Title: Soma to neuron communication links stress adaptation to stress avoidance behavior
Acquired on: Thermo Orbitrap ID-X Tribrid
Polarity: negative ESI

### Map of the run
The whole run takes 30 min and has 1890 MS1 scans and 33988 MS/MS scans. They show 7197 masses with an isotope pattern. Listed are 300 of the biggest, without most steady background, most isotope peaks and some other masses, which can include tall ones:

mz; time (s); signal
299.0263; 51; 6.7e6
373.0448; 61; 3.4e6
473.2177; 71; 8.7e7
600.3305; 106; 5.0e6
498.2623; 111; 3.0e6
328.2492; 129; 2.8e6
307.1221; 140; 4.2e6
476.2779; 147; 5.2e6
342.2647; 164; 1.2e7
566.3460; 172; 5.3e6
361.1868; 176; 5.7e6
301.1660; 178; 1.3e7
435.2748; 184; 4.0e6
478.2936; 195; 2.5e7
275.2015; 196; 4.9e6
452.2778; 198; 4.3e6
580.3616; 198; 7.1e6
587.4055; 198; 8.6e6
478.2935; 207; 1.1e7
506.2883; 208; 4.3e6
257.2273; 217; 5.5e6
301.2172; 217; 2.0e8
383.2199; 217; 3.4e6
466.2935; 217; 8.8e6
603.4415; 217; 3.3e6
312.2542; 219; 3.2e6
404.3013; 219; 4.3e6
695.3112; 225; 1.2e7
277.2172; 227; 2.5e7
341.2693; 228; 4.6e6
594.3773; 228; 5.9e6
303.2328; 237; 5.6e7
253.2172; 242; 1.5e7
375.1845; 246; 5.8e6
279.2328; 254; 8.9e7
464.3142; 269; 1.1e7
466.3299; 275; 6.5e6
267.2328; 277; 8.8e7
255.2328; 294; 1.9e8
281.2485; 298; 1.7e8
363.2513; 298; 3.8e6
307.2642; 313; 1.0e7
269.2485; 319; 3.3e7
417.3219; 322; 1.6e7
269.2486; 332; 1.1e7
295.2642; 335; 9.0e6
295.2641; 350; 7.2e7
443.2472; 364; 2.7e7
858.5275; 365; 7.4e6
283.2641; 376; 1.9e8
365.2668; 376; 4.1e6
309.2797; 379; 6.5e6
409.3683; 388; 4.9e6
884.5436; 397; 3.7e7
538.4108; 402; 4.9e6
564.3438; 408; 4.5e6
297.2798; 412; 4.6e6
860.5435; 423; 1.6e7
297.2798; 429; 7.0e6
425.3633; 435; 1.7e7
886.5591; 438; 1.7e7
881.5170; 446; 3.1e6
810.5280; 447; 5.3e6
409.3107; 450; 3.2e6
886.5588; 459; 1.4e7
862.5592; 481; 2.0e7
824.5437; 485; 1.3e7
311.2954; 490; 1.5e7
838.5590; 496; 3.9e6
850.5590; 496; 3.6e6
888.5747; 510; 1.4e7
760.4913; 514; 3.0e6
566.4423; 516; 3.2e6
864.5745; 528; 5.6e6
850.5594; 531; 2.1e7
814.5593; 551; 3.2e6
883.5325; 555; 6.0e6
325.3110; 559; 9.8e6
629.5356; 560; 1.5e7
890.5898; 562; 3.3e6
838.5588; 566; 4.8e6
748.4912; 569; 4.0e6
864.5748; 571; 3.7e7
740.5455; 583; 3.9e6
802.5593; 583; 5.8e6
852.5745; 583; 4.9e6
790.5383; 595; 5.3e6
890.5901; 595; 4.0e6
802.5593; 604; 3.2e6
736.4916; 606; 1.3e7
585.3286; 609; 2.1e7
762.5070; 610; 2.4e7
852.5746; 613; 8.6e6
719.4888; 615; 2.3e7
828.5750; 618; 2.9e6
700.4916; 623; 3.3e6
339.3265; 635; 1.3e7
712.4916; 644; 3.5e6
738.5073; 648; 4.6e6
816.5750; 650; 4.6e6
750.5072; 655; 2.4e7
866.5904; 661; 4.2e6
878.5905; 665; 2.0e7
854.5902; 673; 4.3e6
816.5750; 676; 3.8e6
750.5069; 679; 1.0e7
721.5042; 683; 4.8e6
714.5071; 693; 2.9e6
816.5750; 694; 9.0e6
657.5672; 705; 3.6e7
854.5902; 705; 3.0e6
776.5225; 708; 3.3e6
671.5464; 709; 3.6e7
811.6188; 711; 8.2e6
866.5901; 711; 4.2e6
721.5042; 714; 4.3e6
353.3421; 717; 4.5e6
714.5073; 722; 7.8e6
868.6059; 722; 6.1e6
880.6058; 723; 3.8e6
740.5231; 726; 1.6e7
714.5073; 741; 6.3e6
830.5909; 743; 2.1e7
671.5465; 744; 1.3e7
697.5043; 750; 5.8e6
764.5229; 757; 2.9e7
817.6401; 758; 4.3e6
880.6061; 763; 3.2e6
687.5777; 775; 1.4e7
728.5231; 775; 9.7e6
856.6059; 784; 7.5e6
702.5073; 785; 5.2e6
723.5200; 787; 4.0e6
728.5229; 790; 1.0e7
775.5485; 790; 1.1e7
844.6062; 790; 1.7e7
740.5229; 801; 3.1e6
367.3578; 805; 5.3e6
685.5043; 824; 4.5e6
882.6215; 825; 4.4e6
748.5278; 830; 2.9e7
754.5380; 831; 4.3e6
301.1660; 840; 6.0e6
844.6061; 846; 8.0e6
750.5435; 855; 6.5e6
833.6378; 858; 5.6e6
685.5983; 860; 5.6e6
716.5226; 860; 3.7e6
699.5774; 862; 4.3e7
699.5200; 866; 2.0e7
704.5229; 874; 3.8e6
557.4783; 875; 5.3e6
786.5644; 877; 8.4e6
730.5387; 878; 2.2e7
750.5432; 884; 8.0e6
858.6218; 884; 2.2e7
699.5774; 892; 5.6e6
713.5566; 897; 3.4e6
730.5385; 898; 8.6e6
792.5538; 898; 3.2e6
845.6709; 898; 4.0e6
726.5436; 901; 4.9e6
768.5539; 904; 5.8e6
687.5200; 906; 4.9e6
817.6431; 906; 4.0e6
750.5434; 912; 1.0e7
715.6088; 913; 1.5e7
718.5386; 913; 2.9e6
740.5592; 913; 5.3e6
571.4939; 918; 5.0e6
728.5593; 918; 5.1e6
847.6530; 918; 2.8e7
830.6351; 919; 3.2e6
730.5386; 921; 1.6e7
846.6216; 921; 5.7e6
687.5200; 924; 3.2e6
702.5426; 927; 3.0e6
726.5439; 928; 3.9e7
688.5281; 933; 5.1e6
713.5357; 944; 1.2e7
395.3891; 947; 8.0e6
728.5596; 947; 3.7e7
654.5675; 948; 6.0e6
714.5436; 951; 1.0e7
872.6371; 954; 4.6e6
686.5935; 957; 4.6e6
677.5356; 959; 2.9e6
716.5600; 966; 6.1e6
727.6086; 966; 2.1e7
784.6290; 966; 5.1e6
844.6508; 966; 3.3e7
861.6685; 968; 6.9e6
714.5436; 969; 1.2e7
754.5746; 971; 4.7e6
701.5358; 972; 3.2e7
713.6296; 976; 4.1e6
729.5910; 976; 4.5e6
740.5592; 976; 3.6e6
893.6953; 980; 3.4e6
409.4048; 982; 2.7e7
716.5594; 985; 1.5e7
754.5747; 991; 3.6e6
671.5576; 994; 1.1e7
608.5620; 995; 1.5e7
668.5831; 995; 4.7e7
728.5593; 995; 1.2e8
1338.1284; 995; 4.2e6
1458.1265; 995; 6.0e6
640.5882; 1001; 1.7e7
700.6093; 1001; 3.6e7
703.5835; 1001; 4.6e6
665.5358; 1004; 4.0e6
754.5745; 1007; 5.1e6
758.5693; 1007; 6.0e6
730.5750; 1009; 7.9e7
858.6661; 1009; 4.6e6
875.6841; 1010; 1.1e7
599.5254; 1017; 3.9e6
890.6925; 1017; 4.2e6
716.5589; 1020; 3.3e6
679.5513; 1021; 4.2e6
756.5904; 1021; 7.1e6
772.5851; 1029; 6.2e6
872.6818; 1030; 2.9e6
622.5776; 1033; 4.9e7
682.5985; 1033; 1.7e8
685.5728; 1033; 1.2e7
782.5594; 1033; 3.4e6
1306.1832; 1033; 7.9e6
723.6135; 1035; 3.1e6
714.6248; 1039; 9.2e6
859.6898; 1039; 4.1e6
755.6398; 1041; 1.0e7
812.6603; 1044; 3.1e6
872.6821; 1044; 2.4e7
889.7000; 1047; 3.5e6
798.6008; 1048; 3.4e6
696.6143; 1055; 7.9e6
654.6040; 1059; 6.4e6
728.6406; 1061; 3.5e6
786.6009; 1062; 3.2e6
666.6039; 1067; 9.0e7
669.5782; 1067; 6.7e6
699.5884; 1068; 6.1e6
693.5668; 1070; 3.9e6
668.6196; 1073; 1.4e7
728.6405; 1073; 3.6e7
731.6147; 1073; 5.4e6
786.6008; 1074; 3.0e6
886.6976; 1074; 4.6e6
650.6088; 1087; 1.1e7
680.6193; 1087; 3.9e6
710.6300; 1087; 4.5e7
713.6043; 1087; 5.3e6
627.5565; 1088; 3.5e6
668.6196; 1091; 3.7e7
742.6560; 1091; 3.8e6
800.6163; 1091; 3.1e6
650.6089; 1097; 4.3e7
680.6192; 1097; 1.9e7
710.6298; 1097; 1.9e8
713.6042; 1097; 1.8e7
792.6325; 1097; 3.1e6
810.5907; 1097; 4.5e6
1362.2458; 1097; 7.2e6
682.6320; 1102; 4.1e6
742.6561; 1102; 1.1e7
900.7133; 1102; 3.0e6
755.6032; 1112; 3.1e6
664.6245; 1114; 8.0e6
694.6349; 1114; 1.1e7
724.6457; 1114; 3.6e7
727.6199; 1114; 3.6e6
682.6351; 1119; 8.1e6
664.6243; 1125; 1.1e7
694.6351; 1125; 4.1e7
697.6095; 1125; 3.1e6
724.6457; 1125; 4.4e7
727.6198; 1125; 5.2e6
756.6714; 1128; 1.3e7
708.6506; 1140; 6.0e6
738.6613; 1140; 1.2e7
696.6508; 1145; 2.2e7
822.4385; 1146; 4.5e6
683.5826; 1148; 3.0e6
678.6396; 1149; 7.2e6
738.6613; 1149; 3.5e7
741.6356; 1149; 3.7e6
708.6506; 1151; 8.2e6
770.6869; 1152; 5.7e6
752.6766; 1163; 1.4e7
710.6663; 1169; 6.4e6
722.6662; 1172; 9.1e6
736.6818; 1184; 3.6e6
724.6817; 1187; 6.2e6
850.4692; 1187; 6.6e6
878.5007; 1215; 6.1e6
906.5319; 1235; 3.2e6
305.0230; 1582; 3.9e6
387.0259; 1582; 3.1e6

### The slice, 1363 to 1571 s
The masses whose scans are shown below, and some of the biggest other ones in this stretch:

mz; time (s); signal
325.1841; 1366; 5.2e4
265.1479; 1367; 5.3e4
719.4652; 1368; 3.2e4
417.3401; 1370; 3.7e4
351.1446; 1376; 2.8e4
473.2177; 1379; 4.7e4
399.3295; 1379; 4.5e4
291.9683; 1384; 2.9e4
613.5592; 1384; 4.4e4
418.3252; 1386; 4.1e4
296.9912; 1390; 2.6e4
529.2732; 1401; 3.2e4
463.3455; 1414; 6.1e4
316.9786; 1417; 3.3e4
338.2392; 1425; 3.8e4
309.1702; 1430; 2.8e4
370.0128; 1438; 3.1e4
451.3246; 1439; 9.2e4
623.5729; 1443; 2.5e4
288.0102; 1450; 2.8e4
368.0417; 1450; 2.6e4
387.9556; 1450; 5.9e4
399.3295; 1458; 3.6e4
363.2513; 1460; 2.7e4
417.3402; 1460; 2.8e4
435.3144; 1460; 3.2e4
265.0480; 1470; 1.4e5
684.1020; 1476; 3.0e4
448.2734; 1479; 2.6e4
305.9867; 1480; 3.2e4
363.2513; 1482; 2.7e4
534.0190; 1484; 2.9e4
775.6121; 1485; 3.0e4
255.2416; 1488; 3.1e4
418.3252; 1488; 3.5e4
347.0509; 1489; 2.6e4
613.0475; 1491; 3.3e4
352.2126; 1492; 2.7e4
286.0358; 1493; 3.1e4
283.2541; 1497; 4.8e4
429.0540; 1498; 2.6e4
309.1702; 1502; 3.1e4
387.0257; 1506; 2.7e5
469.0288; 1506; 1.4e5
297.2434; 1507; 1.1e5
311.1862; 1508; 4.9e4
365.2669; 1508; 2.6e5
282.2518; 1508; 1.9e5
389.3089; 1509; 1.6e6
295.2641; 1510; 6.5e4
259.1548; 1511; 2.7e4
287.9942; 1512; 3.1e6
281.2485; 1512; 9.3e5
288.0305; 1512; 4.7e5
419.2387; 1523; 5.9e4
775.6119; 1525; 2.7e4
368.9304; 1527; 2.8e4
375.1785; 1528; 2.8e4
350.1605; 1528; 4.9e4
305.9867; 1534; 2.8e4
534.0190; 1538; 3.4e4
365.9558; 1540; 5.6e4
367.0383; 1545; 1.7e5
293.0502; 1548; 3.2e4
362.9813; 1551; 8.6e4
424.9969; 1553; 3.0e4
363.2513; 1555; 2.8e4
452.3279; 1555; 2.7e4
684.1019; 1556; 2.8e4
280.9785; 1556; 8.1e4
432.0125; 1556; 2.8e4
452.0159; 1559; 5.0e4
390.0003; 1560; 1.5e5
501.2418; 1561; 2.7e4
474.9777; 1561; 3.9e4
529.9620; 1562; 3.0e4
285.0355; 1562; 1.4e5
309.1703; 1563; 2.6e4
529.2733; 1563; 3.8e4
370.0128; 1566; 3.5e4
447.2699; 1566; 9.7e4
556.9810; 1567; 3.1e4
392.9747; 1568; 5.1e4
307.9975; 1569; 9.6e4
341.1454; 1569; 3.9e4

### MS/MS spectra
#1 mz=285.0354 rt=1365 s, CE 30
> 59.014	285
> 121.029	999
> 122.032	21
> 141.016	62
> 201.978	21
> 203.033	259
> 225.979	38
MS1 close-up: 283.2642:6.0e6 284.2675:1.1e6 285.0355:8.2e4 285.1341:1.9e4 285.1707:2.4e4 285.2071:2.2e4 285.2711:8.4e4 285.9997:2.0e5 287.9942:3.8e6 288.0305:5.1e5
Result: Candidate ion formulas, none certain: C10H9N2O8-, score 0.14. The spectrum may be mixed.

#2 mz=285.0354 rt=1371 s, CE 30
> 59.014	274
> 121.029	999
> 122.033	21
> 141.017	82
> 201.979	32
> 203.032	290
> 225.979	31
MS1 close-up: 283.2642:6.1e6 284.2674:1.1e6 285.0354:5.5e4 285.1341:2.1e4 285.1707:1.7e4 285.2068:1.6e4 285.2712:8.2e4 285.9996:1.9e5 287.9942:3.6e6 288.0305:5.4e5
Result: Candidate ion formulas, none certain: C10H9N2O8-, score 0.14. The spectrum may be mixed.

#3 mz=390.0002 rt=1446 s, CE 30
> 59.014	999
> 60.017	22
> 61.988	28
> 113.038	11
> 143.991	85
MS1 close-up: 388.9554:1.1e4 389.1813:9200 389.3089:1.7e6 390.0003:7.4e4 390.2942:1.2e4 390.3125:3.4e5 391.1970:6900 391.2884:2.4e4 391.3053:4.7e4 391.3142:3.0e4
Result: Reads as salt cluster ion (C8H12NO11Na4-). Confidence 0.97. The spectrum may be mixed.

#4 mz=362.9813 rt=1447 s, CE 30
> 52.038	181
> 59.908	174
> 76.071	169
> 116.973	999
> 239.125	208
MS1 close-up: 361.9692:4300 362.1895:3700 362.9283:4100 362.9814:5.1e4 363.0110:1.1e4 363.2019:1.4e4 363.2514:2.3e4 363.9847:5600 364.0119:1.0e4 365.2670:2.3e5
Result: Reads as salt cluster ion (C8H12O8ClNa4-). This scan alone may not settle the call. Confidence 0.90. The spectrum may be mixed.

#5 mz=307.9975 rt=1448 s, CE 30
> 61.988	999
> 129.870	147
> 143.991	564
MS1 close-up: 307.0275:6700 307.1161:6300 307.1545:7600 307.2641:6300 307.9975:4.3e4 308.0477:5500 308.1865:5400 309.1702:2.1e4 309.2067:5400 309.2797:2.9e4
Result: Reads as salt cluster ion (C6H9NO9Na3-). This scan alone may not settle the call. Confidence 0.94.

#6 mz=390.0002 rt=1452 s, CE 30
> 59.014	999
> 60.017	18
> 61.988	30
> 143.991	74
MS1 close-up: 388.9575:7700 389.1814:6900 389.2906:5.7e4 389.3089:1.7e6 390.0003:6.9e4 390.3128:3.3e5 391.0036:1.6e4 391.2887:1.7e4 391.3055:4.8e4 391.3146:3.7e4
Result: Reads as salt cluster ion (C8H12NO11Na4-). Confidence 0.97. The spectrum may be mixed.

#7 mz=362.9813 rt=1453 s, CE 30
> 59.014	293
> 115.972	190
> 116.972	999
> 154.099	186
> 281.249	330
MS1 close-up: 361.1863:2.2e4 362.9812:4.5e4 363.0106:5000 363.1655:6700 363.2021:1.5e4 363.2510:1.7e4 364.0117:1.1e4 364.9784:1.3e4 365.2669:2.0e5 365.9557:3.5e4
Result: Reads as salt cluster ion (C8H12O8ClNa4-). This scan alone may not settle the call. Confidence 0.87.

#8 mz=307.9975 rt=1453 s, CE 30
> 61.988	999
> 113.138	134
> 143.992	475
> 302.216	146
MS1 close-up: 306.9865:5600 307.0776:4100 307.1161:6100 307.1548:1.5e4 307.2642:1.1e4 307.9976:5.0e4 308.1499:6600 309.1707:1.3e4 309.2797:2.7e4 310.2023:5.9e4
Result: Reads as salt cluster ion (C6H9NO9Na3-). Confidence 0.97.

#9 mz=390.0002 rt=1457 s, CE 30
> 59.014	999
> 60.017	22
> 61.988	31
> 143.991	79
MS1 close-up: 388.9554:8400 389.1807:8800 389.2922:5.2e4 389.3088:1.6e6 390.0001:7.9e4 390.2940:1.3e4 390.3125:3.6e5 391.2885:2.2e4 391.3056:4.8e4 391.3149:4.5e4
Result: Reads as salt cluster ion (C8H12NO11Na4-). Confidence 0.97. The spectrum may be mixed.

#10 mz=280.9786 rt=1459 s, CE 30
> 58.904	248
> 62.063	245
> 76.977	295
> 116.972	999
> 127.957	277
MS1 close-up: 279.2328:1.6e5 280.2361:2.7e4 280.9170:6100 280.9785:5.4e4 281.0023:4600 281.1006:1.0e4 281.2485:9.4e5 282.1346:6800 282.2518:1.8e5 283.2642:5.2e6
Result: Reads as inorganic or metal-containing ion. Confidence 0.65. The spectrum may be mixed.

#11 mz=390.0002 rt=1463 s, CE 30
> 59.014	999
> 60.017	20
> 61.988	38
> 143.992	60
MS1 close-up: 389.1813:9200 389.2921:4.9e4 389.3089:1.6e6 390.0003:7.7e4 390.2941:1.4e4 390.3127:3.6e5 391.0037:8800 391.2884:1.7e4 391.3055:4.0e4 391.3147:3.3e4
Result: Reads as salt cluster ion (C8H12NO11Na4-). Confidence 0.97. The spectrum may be mixed.

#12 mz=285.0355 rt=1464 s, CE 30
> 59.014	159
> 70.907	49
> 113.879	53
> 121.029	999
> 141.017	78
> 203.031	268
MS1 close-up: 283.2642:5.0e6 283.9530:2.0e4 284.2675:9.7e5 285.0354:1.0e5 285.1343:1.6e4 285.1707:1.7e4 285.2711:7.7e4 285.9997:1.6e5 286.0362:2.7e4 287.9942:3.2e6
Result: Candidate ion formulas, none certain: C10H9N2O8-, score 0.26. The spectrum may be mixed.

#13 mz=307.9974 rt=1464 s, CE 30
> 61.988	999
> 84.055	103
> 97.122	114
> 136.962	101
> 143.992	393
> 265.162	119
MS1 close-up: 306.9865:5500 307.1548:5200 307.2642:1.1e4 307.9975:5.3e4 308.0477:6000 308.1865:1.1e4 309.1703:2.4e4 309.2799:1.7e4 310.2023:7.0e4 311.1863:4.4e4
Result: Reads as salt cluster ion (C6H9NO9Na3-). This scan alone may not settle the call. Confidence 0.95.

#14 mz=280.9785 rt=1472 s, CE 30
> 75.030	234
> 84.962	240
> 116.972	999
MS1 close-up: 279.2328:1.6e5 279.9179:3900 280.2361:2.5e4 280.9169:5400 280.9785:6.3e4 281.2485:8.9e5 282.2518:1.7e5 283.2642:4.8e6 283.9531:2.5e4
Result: Reads as salt cluster ion (C6H9O6ClNa3-). This scan alone may not settle the call. Confidence 0.93. The spectrum may be mixed.

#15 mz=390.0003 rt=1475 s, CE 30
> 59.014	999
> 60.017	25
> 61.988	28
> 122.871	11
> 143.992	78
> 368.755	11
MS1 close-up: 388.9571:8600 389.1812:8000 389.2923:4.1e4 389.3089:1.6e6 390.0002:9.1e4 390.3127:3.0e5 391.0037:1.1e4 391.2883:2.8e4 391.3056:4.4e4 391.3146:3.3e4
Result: Reads as salt cluster ion (C8H12NO11Na4-). Confidence 0.97. The spectrum may be mixed.

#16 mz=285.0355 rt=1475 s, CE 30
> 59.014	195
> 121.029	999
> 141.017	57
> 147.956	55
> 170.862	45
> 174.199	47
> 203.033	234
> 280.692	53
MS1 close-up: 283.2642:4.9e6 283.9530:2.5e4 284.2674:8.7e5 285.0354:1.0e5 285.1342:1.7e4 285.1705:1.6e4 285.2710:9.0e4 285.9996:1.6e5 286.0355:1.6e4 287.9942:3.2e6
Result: Candidate ion formulas, none certain: C10H9N2O8-, score 0.11. The spectrum may be mixed.

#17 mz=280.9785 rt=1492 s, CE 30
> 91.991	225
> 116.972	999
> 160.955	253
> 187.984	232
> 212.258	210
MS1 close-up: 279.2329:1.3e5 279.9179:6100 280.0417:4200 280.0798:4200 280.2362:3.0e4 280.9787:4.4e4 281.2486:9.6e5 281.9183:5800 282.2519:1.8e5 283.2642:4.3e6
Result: Reads as inorganic or metal-containing ion. Confidence 0.65. The spectrum may be mixed.

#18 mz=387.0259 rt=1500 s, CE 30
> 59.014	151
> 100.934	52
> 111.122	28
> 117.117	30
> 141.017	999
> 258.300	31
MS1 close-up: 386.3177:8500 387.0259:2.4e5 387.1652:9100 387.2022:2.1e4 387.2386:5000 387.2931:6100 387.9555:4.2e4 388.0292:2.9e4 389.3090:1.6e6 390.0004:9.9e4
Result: Reads as salt cluster ion (C10H15O10Na4-). Confidence 0.86.

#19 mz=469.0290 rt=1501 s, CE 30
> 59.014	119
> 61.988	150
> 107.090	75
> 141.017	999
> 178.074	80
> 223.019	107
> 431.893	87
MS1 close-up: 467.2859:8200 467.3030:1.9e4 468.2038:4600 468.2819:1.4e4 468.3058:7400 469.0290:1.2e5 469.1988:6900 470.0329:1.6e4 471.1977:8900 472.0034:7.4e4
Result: Reads as salt cluster ion (C12H18O12Na5-). Confidence 0.92.

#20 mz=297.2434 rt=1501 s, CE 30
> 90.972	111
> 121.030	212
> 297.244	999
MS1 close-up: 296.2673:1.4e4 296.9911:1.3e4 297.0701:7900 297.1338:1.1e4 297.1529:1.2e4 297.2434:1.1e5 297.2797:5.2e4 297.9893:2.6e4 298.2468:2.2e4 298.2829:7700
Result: Composition C18H33O3-; not identified further. This scan alone may not settle the call. The spectrum may be mixed.

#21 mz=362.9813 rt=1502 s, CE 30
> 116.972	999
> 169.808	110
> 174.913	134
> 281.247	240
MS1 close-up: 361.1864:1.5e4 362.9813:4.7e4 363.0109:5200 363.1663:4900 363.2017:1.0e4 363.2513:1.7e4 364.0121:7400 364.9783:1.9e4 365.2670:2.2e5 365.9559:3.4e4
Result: Reads as inorganic or metal-containing ion. Confidence 0.65.

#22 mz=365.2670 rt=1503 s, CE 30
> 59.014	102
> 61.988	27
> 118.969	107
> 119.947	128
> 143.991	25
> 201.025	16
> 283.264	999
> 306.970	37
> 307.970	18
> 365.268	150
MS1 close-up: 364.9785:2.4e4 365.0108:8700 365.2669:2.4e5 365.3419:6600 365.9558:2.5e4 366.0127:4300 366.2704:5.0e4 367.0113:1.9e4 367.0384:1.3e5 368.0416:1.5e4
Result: Tentative composition C20H38NaO4-. Another ion of the same compound would help confirm this. Confidence 0.80.
Fragment ions:
  59.014 C2H3O2-
  283.264 C18H35O2- (C2H3NaO2 lost)
  365.268 C20H38NaO4- precursor

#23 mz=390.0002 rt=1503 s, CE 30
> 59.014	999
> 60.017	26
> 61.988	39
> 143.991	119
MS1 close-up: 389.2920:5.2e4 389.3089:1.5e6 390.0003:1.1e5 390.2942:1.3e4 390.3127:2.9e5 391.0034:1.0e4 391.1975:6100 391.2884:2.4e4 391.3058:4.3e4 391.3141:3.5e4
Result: Reads as salt cluster ion (C8H12NO11Na4-). Confidence 0.97. The spectrum may be mixed.

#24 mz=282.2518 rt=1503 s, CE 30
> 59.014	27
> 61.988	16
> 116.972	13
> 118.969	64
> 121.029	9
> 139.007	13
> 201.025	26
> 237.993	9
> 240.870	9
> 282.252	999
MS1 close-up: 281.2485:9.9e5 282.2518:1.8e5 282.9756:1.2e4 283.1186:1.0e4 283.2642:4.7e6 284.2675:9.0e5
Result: Tentative composition C18H33O2-. What was isolated is the M+1 isotope of that ion.

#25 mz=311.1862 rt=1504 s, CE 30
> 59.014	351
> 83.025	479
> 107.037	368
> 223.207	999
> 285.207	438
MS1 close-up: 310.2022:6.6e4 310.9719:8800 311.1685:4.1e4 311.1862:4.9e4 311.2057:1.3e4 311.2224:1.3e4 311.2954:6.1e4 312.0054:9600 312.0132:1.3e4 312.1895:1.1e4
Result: Tentative composition C17H27O5-. Confidence 0.72. The spectrum may be mixed.
Fragment ions:
  59.014 C2H3O2-
  223.207 C15H27O- (C2O4 lost)

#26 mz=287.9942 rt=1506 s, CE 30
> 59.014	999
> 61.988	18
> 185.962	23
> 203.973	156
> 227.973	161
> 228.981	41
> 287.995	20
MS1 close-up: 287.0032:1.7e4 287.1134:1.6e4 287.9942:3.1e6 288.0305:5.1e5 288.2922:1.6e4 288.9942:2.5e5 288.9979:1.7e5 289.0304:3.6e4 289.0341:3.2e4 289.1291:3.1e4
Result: Mass differences fit C2H4O2 to 227.973. Candidate ion formulas, none certain: C8H8N3O5P2-, score 0.65. Top candidate: [M-H]- of C8H9N3O5P2. Assuming C8H8N3O5P2-: assigned ions: 227.973 C6H4N3O3P2-, 203.973 C4H4N3O3P2-, 59.014 C2H3O2-.

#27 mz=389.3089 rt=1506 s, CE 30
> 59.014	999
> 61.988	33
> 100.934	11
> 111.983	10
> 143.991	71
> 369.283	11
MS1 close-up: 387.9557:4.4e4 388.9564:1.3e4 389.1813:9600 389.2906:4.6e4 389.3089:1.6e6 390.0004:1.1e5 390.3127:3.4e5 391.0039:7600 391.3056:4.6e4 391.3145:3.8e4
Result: Candidate ion formulas, none certain: C22H45O3S-, score 0.54. Top candidate: [M-H]- of C22H46O3S.

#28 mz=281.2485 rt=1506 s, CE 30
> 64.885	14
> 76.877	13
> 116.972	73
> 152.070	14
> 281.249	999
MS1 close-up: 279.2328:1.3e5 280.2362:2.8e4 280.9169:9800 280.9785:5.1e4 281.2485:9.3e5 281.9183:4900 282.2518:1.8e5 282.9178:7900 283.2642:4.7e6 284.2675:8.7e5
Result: Tentative composition C18H33O2-. This scan alone may not settle the call.

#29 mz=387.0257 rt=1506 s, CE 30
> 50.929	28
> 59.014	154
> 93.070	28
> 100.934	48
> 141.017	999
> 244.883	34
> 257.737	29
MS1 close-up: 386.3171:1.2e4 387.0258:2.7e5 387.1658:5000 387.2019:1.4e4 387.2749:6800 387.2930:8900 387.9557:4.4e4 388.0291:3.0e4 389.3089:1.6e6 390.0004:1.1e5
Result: Reads as salt cluster ion (C10H15O10Na4-). Confidence 0.86.

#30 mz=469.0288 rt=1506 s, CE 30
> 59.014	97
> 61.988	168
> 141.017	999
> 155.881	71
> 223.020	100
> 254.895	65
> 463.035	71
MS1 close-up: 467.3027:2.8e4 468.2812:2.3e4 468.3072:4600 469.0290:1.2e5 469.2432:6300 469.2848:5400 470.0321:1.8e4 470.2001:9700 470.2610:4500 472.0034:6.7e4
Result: Reads as salt cluster ion (C12H18O12Na5-). Confidence 0.92.

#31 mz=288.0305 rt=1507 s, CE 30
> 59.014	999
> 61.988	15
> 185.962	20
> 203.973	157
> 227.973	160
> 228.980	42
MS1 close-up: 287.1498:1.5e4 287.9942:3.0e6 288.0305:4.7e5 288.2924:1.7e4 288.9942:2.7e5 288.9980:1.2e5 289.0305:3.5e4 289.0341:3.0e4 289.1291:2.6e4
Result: Candidate ion formulas, none certain: C7H15NO7PS-, score 0.11. The spectrum may be mixed.

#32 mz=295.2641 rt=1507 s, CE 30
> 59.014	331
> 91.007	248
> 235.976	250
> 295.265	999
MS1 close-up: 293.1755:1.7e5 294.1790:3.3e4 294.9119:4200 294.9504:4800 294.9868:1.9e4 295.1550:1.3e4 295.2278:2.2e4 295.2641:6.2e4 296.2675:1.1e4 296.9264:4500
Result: Tentative composition C19H35O2-. This scan alone may not settle the call. The spectrum may be mixed.

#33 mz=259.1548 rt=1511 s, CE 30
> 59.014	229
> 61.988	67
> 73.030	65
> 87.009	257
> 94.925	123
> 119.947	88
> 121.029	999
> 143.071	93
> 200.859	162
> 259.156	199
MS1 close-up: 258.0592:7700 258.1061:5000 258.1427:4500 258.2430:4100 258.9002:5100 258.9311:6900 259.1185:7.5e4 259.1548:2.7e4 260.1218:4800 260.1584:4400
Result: Tentative composition C13H23O5-. Confidence 0.88. The spectrum may be mixed.
Fragment ions:
  59.014 C2H3O2-
  73.030 C3H5O2-
  87.009 C3H3O3-
  121.029 C7H5O2-
  143.071 C7H11O3-
  259.156 C13H23O5- precursor

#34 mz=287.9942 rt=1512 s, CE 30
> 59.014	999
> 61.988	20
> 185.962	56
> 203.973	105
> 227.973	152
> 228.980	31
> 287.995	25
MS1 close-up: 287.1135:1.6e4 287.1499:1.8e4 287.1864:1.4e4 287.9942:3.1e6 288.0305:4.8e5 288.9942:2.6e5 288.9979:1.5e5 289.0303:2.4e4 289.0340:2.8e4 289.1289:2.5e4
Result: Formula only (level 4): ion C6H11NO8PS-; adduct uncertain.
Fragment ions:
  59.014 C2H3O2-
  185.962 C2H5NO5PS-
  203.973 C2H7NO6PS- (C4H4O2 lost)
  227.973 C4H7NO6PS- (C2H4O2 lost)
  287.995 C6H11NO8PS- precursor

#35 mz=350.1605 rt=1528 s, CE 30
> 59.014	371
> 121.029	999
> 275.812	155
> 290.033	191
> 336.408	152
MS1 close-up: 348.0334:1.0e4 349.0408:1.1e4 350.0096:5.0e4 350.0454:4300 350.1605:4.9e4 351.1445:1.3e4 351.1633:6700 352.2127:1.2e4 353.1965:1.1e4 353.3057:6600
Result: Composition C18H24NO6-; not identified further. Confidence 0.92.
Fragment ions:
  59.014 C2H3O2-
  121.029 C7H5O2-

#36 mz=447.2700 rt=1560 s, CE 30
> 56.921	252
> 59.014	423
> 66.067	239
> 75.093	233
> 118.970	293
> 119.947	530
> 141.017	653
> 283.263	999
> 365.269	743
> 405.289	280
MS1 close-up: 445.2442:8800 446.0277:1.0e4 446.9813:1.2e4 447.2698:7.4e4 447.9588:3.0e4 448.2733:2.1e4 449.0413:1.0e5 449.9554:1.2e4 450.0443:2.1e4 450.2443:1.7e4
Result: No annotation.

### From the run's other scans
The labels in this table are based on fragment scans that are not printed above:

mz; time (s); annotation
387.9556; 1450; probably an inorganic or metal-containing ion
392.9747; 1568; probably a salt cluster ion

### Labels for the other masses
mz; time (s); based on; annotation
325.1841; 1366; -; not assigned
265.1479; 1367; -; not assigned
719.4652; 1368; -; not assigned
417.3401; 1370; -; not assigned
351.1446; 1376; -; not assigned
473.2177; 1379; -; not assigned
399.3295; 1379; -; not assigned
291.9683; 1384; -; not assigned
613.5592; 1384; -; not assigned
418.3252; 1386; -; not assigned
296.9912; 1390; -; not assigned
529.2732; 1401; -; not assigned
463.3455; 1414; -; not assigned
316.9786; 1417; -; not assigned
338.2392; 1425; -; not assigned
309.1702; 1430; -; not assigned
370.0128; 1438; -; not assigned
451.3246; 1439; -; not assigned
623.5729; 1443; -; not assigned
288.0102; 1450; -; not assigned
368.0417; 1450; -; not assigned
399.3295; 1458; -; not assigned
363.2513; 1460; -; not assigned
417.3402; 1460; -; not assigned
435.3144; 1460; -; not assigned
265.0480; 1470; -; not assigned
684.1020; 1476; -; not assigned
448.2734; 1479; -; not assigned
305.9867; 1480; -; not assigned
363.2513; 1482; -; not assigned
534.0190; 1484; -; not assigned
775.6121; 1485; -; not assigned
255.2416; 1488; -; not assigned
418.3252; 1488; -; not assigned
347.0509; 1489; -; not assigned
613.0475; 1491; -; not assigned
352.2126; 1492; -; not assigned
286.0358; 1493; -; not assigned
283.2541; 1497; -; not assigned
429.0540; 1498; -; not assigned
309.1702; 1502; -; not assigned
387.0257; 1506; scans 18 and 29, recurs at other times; probably a salt cluster ion (perhaps background, or a peak's tail)
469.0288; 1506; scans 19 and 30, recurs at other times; probably a salt cluster ion (perhaps background, or a peak's tail)
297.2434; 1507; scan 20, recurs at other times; probably C18H33O3- (the spectrum may be mixed) (perhaps background, or a peak's tail)
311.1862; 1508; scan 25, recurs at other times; tentatively C17H27O5- (the spectrum may be mixed) (perhaps background, or a peak's tail)
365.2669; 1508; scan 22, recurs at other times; tentatively C20H38NaO4- (perhaps background, or a peak's tail)
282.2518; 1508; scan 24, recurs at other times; perhaps an isotope peak of C18H33O2- (perhaps background, or a peak's tail)
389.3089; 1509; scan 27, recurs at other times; not assigned (perhaps background, or a peak's tail)
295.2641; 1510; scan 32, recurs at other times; tentatively C19H35O2- (the spectrum may be mixed) (perhaps background, or a peak's tail)
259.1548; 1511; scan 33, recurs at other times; tentatively C13H23O5- (the spectrum may be mixed) (perhaps background, or a peak's tail)
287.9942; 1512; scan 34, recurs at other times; C6H11NO8PS- (perhaps background, or a peak's tail)
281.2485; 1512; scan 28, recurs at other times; tentatively C18H33O2- (perhaps background, or a peak's tail)
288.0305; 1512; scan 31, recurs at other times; not assigned (perhaps background, or a peak's tail)
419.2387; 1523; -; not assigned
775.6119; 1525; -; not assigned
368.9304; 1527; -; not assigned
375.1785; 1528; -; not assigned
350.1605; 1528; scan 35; C18H24NO6-
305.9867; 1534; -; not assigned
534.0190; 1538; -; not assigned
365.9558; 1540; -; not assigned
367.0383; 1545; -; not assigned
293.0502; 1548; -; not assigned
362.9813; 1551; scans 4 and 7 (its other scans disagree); probably a salt cluster ion
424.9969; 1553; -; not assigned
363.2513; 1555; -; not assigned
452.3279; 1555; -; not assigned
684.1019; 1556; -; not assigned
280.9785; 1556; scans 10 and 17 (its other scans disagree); probably an inorganic or metal-containing ion
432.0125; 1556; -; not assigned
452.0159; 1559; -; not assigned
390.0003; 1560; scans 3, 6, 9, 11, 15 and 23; probably a salt cluster ion
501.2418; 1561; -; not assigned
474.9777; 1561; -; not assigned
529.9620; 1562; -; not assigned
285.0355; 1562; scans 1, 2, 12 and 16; not assigned
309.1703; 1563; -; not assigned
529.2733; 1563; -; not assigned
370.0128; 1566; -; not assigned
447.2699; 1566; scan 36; not assigned
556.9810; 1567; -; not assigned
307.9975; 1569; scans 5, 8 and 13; probably a salt cluster ion
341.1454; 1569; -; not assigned